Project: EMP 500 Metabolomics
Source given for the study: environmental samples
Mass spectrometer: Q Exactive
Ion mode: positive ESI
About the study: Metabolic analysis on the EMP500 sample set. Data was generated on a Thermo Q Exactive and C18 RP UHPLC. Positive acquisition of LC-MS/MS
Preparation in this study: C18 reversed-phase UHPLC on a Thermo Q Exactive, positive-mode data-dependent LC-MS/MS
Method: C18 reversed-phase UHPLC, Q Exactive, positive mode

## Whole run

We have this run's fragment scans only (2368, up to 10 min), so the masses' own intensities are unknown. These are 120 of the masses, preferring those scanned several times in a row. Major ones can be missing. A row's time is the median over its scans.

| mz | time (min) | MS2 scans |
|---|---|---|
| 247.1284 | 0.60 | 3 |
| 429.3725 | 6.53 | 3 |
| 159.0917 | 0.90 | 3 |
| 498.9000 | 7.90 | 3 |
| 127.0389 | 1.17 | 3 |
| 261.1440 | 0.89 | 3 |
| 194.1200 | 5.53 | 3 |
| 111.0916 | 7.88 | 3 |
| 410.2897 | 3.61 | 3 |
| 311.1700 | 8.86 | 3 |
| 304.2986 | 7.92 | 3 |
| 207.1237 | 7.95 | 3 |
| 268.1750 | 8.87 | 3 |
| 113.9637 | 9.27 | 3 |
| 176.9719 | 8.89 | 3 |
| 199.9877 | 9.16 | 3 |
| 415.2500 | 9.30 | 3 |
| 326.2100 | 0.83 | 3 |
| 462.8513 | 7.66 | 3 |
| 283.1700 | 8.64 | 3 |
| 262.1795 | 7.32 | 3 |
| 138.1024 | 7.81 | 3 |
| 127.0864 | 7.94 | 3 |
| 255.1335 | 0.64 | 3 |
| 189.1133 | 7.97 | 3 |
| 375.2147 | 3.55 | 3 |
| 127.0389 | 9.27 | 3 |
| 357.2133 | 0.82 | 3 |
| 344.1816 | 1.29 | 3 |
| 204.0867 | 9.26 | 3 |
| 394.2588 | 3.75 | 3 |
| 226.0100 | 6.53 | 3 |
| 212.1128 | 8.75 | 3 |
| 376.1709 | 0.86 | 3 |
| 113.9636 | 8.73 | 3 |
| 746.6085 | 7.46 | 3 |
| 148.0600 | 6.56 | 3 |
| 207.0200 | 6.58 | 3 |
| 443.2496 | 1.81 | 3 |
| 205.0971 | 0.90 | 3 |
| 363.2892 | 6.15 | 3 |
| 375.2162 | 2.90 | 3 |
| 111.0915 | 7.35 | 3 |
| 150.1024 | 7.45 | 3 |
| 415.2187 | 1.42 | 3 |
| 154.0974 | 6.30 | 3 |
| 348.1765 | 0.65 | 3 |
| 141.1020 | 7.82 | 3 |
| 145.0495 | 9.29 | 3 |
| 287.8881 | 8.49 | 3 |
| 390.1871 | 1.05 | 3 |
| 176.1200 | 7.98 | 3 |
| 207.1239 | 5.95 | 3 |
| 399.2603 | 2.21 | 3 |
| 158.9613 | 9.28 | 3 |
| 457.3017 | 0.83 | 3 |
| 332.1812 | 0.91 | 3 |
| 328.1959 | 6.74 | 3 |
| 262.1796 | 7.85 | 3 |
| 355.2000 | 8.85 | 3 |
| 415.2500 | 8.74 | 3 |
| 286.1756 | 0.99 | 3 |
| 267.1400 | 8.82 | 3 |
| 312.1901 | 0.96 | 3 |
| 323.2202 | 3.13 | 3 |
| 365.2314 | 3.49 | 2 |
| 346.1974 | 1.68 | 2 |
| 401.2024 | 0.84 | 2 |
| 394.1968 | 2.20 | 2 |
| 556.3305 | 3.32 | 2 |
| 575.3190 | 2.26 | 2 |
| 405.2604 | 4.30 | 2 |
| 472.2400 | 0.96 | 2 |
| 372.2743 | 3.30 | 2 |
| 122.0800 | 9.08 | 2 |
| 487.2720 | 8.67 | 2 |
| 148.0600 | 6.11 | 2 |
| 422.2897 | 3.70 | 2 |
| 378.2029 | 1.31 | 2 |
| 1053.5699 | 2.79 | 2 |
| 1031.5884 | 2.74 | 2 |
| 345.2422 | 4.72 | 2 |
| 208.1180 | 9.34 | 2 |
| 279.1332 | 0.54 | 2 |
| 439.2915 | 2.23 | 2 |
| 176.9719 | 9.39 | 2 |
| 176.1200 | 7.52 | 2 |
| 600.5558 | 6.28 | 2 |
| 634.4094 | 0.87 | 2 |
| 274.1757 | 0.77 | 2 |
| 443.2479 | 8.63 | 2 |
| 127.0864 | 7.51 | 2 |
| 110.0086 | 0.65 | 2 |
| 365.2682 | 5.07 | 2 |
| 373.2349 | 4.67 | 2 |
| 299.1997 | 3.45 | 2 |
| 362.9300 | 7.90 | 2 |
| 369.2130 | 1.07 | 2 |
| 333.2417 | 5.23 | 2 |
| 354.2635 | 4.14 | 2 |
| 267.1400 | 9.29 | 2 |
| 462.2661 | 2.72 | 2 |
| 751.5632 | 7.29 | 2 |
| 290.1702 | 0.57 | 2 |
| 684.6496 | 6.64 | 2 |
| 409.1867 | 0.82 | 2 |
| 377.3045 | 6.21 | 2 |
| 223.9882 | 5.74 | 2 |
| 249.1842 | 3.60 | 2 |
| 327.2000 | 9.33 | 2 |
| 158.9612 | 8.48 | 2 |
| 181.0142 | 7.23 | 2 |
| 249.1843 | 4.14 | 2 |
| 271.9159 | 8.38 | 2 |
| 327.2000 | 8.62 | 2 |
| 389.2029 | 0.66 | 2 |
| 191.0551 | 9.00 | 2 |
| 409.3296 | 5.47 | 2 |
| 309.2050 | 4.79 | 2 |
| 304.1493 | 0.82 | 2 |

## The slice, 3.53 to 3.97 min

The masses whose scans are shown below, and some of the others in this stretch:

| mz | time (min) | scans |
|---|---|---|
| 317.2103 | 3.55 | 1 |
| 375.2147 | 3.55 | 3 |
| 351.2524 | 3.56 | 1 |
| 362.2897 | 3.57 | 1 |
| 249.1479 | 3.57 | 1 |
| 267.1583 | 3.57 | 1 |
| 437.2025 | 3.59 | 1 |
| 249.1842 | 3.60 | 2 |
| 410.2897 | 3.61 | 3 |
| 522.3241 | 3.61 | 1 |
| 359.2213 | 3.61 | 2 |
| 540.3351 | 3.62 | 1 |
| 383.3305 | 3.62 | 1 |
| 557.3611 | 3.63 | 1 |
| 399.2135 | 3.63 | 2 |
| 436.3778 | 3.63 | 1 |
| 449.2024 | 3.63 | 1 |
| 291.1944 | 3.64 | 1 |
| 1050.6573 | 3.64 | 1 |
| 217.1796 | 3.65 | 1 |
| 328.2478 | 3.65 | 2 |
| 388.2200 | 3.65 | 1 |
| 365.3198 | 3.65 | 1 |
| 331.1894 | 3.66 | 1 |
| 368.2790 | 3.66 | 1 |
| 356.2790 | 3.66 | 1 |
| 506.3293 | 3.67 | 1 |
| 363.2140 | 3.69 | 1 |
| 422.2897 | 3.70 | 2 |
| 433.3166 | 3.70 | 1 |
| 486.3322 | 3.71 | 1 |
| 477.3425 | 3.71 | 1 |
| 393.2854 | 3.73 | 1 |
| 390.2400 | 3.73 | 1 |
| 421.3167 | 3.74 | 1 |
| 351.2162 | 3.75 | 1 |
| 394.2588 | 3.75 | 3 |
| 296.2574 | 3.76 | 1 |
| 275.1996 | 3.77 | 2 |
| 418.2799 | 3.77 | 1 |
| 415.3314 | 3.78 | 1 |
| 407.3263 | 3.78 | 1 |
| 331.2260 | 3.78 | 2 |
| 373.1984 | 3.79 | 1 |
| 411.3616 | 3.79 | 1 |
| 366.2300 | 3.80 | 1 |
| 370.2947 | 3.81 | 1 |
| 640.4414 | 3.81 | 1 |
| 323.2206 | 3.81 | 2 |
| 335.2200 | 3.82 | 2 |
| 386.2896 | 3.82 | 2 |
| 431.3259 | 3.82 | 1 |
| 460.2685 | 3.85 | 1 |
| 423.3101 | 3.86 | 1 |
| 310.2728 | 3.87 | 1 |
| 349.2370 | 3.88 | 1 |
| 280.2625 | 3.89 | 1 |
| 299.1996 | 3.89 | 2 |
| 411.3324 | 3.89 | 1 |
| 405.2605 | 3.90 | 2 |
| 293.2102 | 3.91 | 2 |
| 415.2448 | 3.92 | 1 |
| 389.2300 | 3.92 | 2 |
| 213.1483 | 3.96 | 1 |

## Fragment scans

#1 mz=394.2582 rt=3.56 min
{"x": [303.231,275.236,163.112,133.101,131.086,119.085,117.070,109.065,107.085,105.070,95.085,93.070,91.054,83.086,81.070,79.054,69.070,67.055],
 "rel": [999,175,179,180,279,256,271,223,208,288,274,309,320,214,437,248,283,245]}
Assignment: Ion C22H36NO5+, likely [M+NH4]+ of C22H32O5; structure open. (p = 0.89).
Peaks:
  303.231 = C20H31O2+ (loss of C2H5NO3)
  275.236 = C19H31O+ (loss of C3H5NO4)
  163.112 = C11H15O+
  133.101 = C10H13+
  131.086 = C10H11+
  119.085 = C9H11+
  117.070 = C9H9+
  109.065 = C7H9O+
  107.085 = C8H11+
  105.070 = C8H9+
  95.085 = C7H11+
  93.070 = C7H9+
  91.054 = C7H7+
  83.086 = C6H11+
  81.070 = C6H9+
  79.054 = C6H7+
  69.070 = C5H9+
  67.055 = C5H7+

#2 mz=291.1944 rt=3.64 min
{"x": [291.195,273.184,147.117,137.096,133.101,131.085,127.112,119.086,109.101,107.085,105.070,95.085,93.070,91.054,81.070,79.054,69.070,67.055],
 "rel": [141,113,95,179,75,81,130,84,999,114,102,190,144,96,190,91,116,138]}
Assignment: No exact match. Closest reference: FA 18:3;O2 ([M+H-H2O]+ 293.2111), shifted by -2.0157 (-H2). That gives C18H27O3+. The formula is firmer than the structure.
Peaks:
  291.195 = C18H27O3+ precursor
  273.184 = C18H25O2+ (loss of H2O)
  147.117 = C11H15+ (loss of C7H12O3)
  137.096 = C9H13O+ (loss of C9H14O2)
  133.101 = C10H13+ (loss of C8H14O3)
  131.085 = C10H11+ (loss of C8H16O3)
  119.086 = C9H11+ (loss of C9H16O3)
  109.101 = C8H13+ (loss of C10H14O3)
  107.085 = C8H11+ (loss of C10H16O3)
  105.070 = C8H9+ (loss of C10H18O3)
  95.085 = C7H11+ (loss of C11H16O3)
  93.070 = C7H9+ (loss of C11H18O3)
  91.054 = C7H7+
  81.070 = C6H9+
  79.054 = C6H7+
  69.070 = C5H9+
  67.055 = C5H7+

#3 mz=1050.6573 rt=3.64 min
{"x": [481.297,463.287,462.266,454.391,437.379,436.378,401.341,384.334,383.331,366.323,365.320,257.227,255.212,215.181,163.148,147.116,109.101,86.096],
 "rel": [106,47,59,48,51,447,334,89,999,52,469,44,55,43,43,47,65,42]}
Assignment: Ion C54H100NO14S2+, likely [2M+NH4]+ of C27H48O7S; structure open. Another ion of the same compound would help confirm this. (p = 0.89).
Peaks:
  463.287 = C27H43O4S+
  454.391 = C27H52NO4+
  436.378 = C27H50NO3+
  401.341 = C27H45O2+
  383.331 = C27H43O+
  365.320 = C27H41+
  257.227 = C19H29+
  255.212 = C19H27+
  163.148 = C12H19+
  147.116 = C11H15+
  109.101 = C8H13+
  86.096 = C5H12N+

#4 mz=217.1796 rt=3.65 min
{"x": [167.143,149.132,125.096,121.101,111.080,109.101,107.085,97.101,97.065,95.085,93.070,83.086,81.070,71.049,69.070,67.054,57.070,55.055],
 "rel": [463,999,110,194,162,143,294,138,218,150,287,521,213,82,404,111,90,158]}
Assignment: Ion C12H25O3+, likely [M+H]+ of C12H24O3; structure open. (p = 0.98).
Peaks:
  167.143 = C11H19O+
  149.132 = C11H17+
  121.101 = C9H13+
  111.080 = C7H11O+
  109.101 = C8H13+
  107.085 = C8H11+
  97.101 = C7H13+ (loss of C5H12O3)
  97.065 = C6H9O+
  95.085 = C7H11+
  93.070 = C7H9+
  83.086 = C6H11+ (loss of C6H14O3)
  81.070 = C6H9+
  71.049 = C4H7O+ (loss of C8H18O2)
  69.070 = C5H9+ (loss of C7H16O3)
  67.054 = C5H7+
  57.070 = C4H9+ (loss of C8H16O3)
  55.055 = C4H7+ (loss of C8H18O3)

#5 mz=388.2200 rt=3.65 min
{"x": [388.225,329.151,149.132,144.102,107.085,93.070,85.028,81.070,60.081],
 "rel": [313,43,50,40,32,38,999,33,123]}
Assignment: Fragments with one fitting formula: 85.028 C4H5O2+, 60.081 C3H10N+.

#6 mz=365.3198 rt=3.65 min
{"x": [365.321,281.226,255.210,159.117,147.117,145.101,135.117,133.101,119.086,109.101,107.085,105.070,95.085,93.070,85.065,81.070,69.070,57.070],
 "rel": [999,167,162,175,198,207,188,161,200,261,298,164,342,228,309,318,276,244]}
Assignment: Composition C27H41+; not identified further. (p = 0.99).
Peaks:
  365.321 = C27H41+ precursor
  281.226 = C21H29+ (loss of C6H12)
  255.210 = C19H27+ (loss of C8H14)
  159.117 = C12H15+
  147.117 = C11H15+
  145.101 = C11H13+
  135.117 = C10H15+
  133.101 = C10H13+
  119.086 = C9H11+
  109.101 = C8H13+
  107.085 = C8H11+
  105.070 = C8H9+
  95.085 = C7H11+
  93.070 = C7H9+
  81.070 = C6H9+
  69.070 = C5H9+
  57.070 = C4H9+

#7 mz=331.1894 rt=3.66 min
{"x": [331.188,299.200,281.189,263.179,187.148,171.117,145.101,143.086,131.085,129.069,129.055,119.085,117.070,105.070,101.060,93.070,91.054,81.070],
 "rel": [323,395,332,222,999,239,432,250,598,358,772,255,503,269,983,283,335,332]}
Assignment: Composition C20H27O4+; not identified further. This scan alone may not settle the call. (p = 0.95).
Peaks:
  331.188 = C20H27O4+ precursor
  187.148 = C14H19+ (loss of C6H8O4)
  171.117 = C13H15+ (loss of C7H12O4)
  145.101 = C11H13+ (loss of C9H14O4)
  143.086 = C11H11+ (loss of C9H16O4)
  131.085 = C10H11+
  129.069 = C10H9+
  129.055 = C6H9O3+
  119.085 = C9H11+
  117.070 = C9H9+
  105.070 = C8H9+
  101.060 = C5H9O2+
  93.070 = C7H9+
  91.054 = C7H7+
  81.070 = C6H9+

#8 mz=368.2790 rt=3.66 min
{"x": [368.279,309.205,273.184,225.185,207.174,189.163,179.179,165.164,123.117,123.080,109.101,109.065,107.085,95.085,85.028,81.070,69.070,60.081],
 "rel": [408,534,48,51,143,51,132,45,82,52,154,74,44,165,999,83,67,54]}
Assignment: CAR 14:2, C21H37NO4, [M+H]+; acylcarnitine by its class-specific fragments. The chain is known only by its carbons and double bonds.
Peaks:
  368.279 = C21H38NO4+ precursor
  309.205 = C18H29O4+ (loss of C3H9N)
  273.184 = C18H25O2+
  225.185 = C14H25O2+ (loss of C7H13NO2)
  207.174 = C14H23O+ (loss of C7H15NO3)
  189.163 = C14H21+ (loss of C7H17NO4)
  179.179 = C13H23+ (loss of C8H15NO4)
  165.164 = C12H21+
  123.117 = C9H15+
  123.080 = C8H11O+
  109.101 = C8H13+
  109.065 = C7H9O+
  107.085 = C8H11+
  95.085 = C7H11+
  85.028 = C4H5O2+
  81.070 = C6H9+
  69.070 = C5H9+
  60.081 = C3H10N+

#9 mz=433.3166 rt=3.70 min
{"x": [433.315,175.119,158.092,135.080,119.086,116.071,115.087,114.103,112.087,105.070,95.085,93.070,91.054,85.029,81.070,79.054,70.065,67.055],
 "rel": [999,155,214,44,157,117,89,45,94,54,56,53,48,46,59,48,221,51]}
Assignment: Ion C24H41N4O3+, likely [M+H]+ of C24H40N4O3; structure open. (p = 0.92).
Peaks:
  433.315 = C24H41N4O3+ precursor
  175.119 = C6H15N4O2+
  158.092 = C6H12N3O2+
  135.080 = C9H11O+
  119.086 = C9H11+
  116.071 = C5H10NO2+
  115.087 = C5H11N2O+
  114.103 = C5H12N3+
  112.087 = C5H10N3+
  105.070 = C8H9+
  95.085 = C7H11+
  93.070 = C7H9+
  91.054 = C7H7+
  85.029 = C4H5O2+
  81.070 = C6H9+
  79.054 = C6H7+
  70.065 = C4H8N+
  67.055 = C5H7+

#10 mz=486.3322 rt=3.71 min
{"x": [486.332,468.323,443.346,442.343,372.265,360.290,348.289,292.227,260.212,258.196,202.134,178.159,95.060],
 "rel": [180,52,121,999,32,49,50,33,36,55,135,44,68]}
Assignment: Tentative composition C28H44N3O4+. (p = 0.61).
Peaks:
  486.332 = C28H44N3O4+ precursor
  468.323 = C28H42N3O3+ (loss of H2O)
  442.343 = C27H44N3O2+ (loss of CO2)
  360.290 = C23H38NO2+ (loss of C5H6N2O2)
  348.289 = C22H38NO2+ (loss of C6H6N2O2)
  258.196 = C16H24N3+
  202.134 = C12H16N3+
  178.159 = C12H20N+
  95.060 = C5H7N2+

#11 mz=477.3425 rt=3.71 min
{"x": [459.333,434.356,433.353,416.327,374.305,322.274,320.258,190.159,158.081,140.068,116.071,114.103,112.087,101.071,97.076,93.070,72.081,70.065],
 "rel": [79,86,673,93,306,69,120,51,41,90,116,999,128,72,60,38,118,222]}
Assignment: Composition C26H45N4O4+; not identified further. (p = 0.99).
Peaks:
  459.333 = C26H43N4O3+ (loss of H2O)
  433.353 = C25H45N4O2+ (loss of CO2)
  416.327 = C25H42N3O2+ (loss of CH3NO2)
  374.305 = C24H40NO2+ (loss of C2H5N3O2)
  322.274 = C20H36NO2+ (loss of C6H9N3O2)
  320.258 = C20H34NO2+ (loss of C6H11N3O2)
  190.159 = C13H20N+
  158.081 = C7H12NO3+
  116.071 = C5H10NO2+
  114.103 = C5H12N3+
  112.087 = C5H10N3+
  101.071 = C4H9N2O+
  97.076 = C5H9N2+
  72.081 = C4H10N+
  70.065 = C4H8N+

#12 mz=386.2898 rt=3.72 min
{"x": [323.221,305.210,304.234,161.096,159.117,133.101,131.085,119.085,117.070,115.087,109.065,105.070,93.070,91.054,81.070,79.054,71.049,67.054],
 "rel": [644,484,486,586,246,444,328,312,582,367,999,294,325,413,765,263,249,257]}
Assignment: Ion C21H40NO5+, likely [M+NH4]+ of C21H36O5; structure open. (p = 0.88).
Peaks:
  323.221 = C19H31O4+
  305.210 = C19H29O3+
  161.096 = C11H13O+
  159.117 = C12H15+
  133.101 = C10H13+
  131.085 = C10H11+
  119.085 = C9H11+
  117.070 = C9H9+
  109.065 = C7H9O+
  105.070 = C8H9+
  93.070 = C7H9+
  91.054 = C7H7+
  81.070 = C6H9+
  79.054 = C6H7+
  71.049 = C4H7O+
  67.054 = C5H7+

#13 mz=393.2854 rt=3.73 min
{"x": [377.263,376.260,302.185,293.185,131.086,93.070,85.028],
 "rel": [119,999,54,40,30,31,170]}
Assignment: Tentatively CC(C)(C)C(=O)Nc1cc(NC(=O)C(C)(C)C)cc(NC(=O)C(C)(C)C)c1 (C21H33N3O3, [M+NH4]+). (p = 0.53). Likely class: Benzene and substituted derivatives.
Structure candidates for C21H33N3O3 [M+NH4]+, most likely first:
  CC(C)(C)C(=O)Nc1cc(NC(=O)C(C)(C)C)cc(NC(=O)C(C)(C)C)c1 0.53
  something else 0.47
Peaks:
  376.260 = C21H34N3O3+ (loss of NH3)
  85.028 = C4H5O2+

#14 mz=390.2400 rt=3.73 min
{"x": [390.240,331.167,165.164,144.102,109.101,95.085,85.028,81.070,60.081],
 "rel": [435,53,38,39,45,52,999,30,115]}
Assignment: Tentative composition C24H33NNaO2+. Another ion of the same compound would help confirm this. (p = 0.81).
Peaks:
  390.240 = C24H33NNaO2+ precursor
  331.167 = C21H24NaO2+ (loss of C3H9N)
  109.101 = C8H13+
  95.085 = C7H11+
  85.028 = C4H5O2+
  60.081 = C3H10N+

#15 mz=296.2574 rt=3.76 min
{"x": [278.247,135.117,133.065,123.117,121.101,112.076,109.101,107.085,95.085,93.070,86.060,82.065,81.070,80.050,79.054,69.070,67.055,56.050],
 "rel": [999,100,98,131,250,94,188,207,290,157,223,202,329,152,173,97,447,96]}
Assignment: Tentatively the lipid SPB 18:3;O2 (C18H33NO2, [M+H]+). (p = 0.61).
Peaks:
  278.247 = C18H32NO+ (loss of H2O)
  135.117 = C10H15+ (loss of C8H19NO2)
  133.065 = C9H9O+
  123.117 = C9H15+ (loss of C9H19NO2)
  121.101 = C9H13+ (loss of C9H21NO2)
  112.076 = C6H10NO+ (loss of C12H24O)
  109.101 = C8H13+ (loss of C10H21NO2)
  107.085 = C8H11+ (loss of C10H23NO2)
  95.085 = C7H11+
  93.070 = C7H9+
  86.060 = C4H8NO+
  82.065 = C5H8N+
  81.070 = C6H9+
  80.050 = C5H6N+
  79.054 = C6H7+
  69.070 = C5H9+
  67.055 = C5H7+
  56.050 = C3H6N+

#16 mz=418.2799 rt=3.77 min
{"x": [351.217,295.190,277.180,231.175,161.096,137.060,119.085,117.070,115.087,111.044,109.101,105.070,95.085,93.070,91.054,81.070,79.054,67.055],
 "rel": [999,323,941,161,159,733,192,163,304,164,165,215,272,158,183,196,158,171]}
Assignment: Fragments with one fitting formula: 119.085 C9H11+, 117.070 C9H9+, 115.087 C5H11N2O+, 111.044 C6H7O2+, 109.101 C8H13+, 105.070 C8H9+, 95.085 C7H11+, 93.070 C7H9+, 91.054 C7H7+, 81.070 C6H9+, 79.054 C6H7+, 67.055 C5H7+.

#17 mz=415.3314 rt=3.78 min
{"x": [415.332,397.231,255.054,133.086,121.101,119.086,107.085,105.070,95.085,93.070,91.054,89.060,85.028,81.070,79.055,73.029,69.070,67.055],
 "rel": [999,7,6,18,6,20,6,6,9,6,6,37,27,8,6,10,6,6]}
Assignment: Tentative composition C26H43N2O2+. This scan alone may not settle the call. (p = 0.84).
Peaks:
  415.332 = C26H43N2O2+ precursor
  121.101 = C9H13+
  119.086 = C9H11+
  107.085 = C8H11+
  105.070 = C8H9+
  95.085 = C7H11+
  93.070 = C7H9+
  91.054 = C7H7+
  85.028 = C4H5O2+
  81.070 = C6H9+
  79.055 = C6H7+
  73.029 = C3H5O2+
  69.070 = C5H9+
  67.055 = C5H7+

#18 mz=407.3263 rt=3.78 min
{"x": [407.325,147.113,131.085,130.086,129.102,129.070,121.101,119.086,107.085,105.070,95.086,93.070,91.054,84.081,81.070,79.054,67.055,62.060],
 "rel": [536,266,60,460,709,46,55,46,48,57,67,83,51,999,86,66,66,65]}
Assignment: Ion C24H43N2O3+, likely [M+H]+ of C24H42N2O3; structure open. (p = 0.94).
Peaks:
  407.325 = C24H43N2O3+ precursor
  147.113 = C6H15N2O2+
  131.085 = C10H11+
  130.086 = C6H12NO2+
  129.102 = C6H13N2O+
  129.070 = C10H9+
  121.101 = C9H13+
  119.086 = C9H11+
  107.085 = C8H11+
  105.070 = C8H9+
  95.086 = C7H11+
  93.070 = C7H9+
  91.054 = C7H7+
  84.081 = C5H10N+
  81.070 = C6H9+
  79.054 = C6H7+
  67.055 = C5H7+
  62.060 = C2H8NO+

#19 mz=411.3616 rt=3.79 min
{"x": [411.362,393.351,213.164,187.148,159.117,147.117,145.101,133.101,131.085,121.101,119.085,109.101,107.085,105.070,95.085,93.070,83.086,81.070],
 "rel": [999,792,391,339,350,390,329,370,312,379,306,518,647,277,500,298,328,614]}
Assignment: Composition C29H47O+; not identified further. (p = 1.00).
Peaks:
  411.362 = C29H47O+ precursor
  393.351 = C29H45+ (loss of H2O)
  213.164 = C16H21+ (loss of C13H26O)
  187.148 = C14H19+
  159.117 = C12H15+
  147.117 = C11H15+
  145.101 = C11H13+
  133.101 = C10H13+
  131.085 = C10H11+
  121.101 = C9H13+
  119.085 = C9H11+
  109.101 = C8H13+
  107.085 = C8H11+
  105.070 = C8H9+
  95.085 = C7H11+
  93.070 = C7H9+
  83.086 = C6H11+
  81.070 = C6H9+

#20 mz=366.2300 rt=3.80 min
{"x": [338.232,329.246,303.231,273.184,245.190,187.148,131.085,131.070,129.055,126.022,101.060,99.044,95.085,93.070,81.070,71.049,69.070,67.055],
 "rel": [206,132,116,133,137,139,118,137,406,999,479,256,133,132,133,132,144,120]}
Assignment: Fragments with one fitting formula: 131.085 C10H11+, 131.070 C6H11O3+, 129.055 C6H9O3+, 101.060 C5H9O2+, 99.044 C5H7O2+, 95.085 C7H11+, 93.070 C7H9+, 81.070 C6H9+, 71.049 C4H7O+, 69.070 C5H9+, 67.055 C5H7+. Tentative formulas, best first: C17H36NO5S+ 0.47.

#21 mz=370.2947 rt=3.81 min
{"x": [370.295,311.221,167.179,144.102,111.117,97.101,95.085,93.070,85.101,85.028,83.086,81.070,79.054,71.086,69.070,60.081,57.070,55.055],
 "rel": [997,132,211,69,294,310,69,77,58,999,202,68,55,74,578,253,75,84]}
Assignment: Fragments are those of a acylcarnitine. Mass fits CAR 14:1, C21H39NO4, as [M+H]+.
Peaks:
  370.295 = C21H40NO4+ precursor
  311.221 = C18H31O4+ (loss of C3H9N)
  167.179 = C12H23+
  144.102 = C7H14NO2+
  111.117 = C8H15+
  97.101 = C7H13+
  95.085 = C7H11+
  93.070 = C7H9+
  85.101 = C6H13+
  85.028 = C4H5O2+
  83.086 = C6H11+
  81.070 = C6H9+
  79.054 = C6H7+
  71.086 = C5H11+
  69.070 = C5H9+
  60.081 = C3H10N+
  57.070 = C4H9+
  55.055 = C4H7+

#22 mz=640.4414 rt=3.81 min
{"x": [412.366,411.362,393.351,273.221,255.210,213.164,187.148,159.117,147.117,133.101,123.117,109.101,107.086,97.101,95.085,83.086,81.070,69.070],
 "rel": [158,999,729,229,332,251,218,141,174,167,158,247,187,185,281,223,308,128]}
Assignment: Ion C35H62NO9+, likely [M+NH4]+ of C35H58O9; structure open. (p = 0.99).
Peaks:
  411.362 = C29H47O+
  273.221 = C19H29O+
  255.210 = C19H27+
  213.164 = C16H21+
  187.148 = C14H19+
  159.117 = C12H15+
  147.117 = C11H15+
  133.101 = C10H13+
  123.117 = C9H15+
  109.101 = C8H13+
  107.086 = C8H11+
  97.101 = C7H13+
  95.085 = C7H11+
  83.086 = C6H11+
  81.070 = C6H9+
  69.070 = C5H9+

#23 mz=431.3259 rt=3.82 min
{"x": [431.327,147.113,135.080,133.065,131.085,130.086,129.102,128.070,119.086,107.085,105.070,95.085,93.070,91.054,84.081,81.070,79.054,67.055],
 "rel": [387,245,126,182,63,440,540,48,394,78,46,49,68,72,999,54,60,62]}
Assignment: C26H42N2O3, [M+H]+: FA 20:5 amide of lysine or an isomer (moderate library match).
Peaks:
  431.327 = C26H43N2O3+ precursor
  147.113 = C6H15N2O2+
  131.085 = C10H11+
  130.086 = C6H12NO2+
  129.102 = C6H13N2O+
  119.086 = C9H11+
  107.085 = C8H11+
  105.070 = C8H9+
  95.085 = C7H11+
  93.070 = C7H9+
  91.054 = C7H7+
  84.081 = C5H10N+
  81.070 = C6H9+
  79.054 = C6H7+

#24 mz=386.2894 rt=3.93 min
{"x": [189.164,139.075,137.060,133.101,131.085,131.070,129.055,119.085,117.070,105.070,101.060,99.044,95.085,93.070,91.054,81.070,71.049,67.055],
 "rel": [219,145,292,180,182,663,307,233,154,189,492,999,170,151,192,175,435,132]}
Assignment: Ion C21H40NO5+, likely [M+NH4]+ of C21H36O5; structure open. (p = 0.95).
Peaks:
  189.164 = C14H21+
  139.075 = C8H11O2+
  137.060 = C8H9O2+
  133.101 = C10H13+
  131.085 = C10H11+
  131.070 = C6H11O3+
  129.055 = C6H9O3+
  119.085 = C9H11+
  117.070 = C9H9+
  105.070 = C8H9+
  101.060 = C5H9O2+
  99.044 = C5H7O2+
  95.085 = C7H11+
  93.070 = C7H9+
  91.054 = C7H7+
  81.070 = C6H9+
  71.049 = C4H7O+
  67.055 = C5H7+

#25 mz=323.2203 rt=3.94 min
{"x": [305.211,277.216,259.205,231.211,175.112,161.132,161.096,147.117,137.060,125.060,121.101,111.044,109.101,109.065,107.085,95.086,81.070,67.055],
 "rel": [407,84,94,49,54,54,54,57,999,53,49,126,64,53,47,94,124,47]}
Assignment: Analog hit: 5-(1,2,4a,5-tetramethyl-7-oxo-3,4,8,8a-tetrahydro-2H-naphthalen-1-yl)-3-methylpentanoic acid | CC1=CC(=O)CC2C1(C)CCC(C)C2(C)CCC(C)CC(=O)O | [M+H]+ | delta +1.9793 | +O -CH2. So [M+H]+ of C19H30O4. Treat the relationship as a lead only.
Peaks:
  305.211 = C19H29O3+ (loss of H2O)
  259.205 = C18H27O+ (loss of CH2O2 + H2O)
  175.112 = C12H15O+ (loss of C7H16O3)
  161.132 = C12H17+ (loss of C7H14O4)
  161.096 = C11H13O+ (loss of C8H18O3)
  147.117 = C11H15+ (loss of C8H16O4)
  137.060 = C8H9O2+ (loss of C11H22O2)
  125.060 = C7H9O2+ (loss of C12H22O2)
  121.101 = C9H13+
  111.044 = C6H7O2+
  109.101 = C8H13+
  109.065 = C7H9O+
  107.085 = C8H11+
  95.086 = C7H11+
  81.070 = C6H9+
  67.055 = C5H7+

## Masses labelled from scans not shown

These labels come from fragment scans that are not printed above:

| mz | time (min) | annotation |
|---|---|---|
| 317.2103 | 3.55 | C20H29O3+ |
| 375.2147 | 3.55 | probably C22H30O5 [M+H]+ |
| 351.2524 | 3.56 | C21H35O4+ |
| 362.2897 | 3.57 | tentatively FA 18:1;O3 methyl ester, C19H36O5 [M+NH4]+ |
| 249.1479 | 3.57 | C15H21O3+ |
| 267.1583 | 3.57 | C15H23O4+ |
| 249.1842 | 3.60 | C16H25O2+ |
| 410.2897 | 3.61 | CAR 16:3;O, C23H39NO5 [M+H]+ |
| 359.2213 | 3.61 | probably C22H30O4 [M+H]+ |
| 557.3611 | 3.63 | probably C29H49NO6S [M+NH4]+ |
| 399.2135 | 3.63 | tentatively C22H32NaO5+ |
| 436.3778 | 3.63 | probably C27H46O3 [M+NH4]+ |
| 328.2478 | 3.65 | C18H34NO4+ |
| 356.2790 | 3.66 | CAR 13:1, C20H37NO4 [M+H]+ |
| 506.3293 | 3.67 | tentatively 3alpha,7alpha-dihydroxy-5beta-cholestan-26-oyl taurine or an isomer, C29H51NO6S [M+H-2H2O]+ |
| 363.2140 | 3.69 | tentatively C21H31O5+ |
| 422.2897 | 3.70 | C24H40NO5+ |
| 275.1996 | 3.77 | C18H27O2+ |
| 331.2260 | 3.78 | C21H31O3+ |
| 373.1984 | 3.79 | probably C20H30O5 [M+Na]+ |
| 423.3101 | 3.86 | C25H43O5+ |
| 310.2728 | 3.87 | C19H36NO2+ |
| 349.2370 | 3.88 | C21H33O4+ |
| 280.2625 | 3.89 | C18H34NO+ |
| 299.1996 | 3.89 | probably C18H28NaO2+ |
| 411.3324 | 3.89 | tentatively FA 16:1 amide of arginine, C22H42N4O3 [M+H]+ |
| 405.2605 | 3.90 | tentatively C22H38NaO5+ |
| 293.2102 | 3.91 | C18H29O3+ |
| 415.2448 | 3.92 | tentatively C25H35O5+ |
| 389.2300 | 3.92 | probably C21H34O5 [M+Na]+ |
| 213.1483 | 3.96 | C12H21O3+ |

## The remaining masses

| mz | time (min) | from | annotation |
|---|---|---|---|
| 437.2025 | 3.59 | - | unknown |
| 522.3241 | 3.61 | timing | probably [M+H-H2O]+ of the molecule that gives 557.3611 (C29H49NO6S) |
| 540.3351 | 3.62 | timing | probably [M+H]+ of the molecule that gives 557.3611 (C29H49NO6S) |
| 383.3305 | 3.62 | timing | probably [M+H-2H2O]+ of the molecule that gives 436.3778 (C27H46O3) |
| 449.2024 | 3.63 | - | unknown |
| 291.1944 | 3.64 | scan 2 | C18H27O3+ |
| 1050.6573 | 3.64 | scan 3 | probably C27H48O7S [2M+NH4]+ |
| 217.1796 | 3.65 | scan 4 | probably C12H24O3 [M+H]+ |
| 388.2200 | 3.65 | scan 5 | unknown |
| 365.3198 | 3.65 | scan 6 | C27H41+ |
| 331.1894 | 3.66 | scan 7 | probably C20H27O4+ |
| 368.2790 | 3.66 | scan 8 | CAR 14:2, C21H37NO4 [M+H]+ |
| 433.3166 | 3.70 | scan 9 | probably C24H40N4O3 [M+H]+ |
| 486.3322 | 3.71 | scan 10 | tentatively C28H44N3O4+ |
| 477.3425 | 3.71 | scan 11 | C26H45N4O4+ |
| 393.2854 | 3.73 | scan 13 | tentatively CC(C)(C)C(=O)Nc1cc(NC(=O)C(C)(C)C)cc(NC(=O)C(C)(C)C)c1, C21H33N3O3 [M+NH4]+, usually a lab contaminant |
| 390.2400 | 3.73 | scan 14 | tentatively C24H33NNaO2+ |
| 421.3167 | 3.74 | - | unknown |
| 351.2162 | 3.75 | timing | probably [M+H]+ of the molecule that gives 373.1984 (C20H30O5) |
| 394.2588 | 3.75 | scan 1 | probably C22H32O5 [M+NH4]+ |
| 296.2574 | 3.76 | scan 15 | tentatively SPB 18:3;O2, C18H33NO2 [M+H]+ |
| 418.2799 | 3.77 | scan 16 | unknown |
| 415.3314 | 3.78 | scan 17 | tentatively C26H43N2O2+ |
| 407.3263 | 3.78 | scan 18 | probably C24H42N2O3 [M+H]+ |
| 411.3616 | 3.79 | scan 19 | C29H47O+ |
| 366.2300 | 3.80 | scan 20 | unknown |
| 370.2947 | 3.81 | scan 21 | CAR 14:1, C21H39NO4 [M+H]+ |
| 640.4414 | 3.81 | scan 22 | probably C35H58O9 [M+NH4]+ |
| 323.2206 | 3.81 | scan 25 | probably C19H30O4 [M+H]+ |
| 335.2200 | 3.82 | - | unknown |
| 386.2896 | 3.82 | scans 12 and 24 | probably C21H36O5 [M+NH4]+ |
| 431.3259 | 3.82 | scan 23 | tentatively FA 20:5 amide of lysine or an isomer, C26H42N2O3 [M+H]+ |
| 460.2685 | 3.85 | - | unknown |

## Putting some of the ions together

- At 3.63 min, 3 masses probably come from one molecule, C29H49NO6S: 557.3611 [M+NH4]+, 540.3351 [M+H]+ and 522.3241 [M+H-H2O]+.
- At 3.63 min, 2 masses probably come from one molecule, C27H46O3: 436.3778 [M+NH4]+ and 383.3305 [M+H-2H2O]+.
- At 3.79 min, 2 masses probably come from one molecule, C20H30O5: 373.1984 [M+Na]+ and 351.2162 [M+H]+.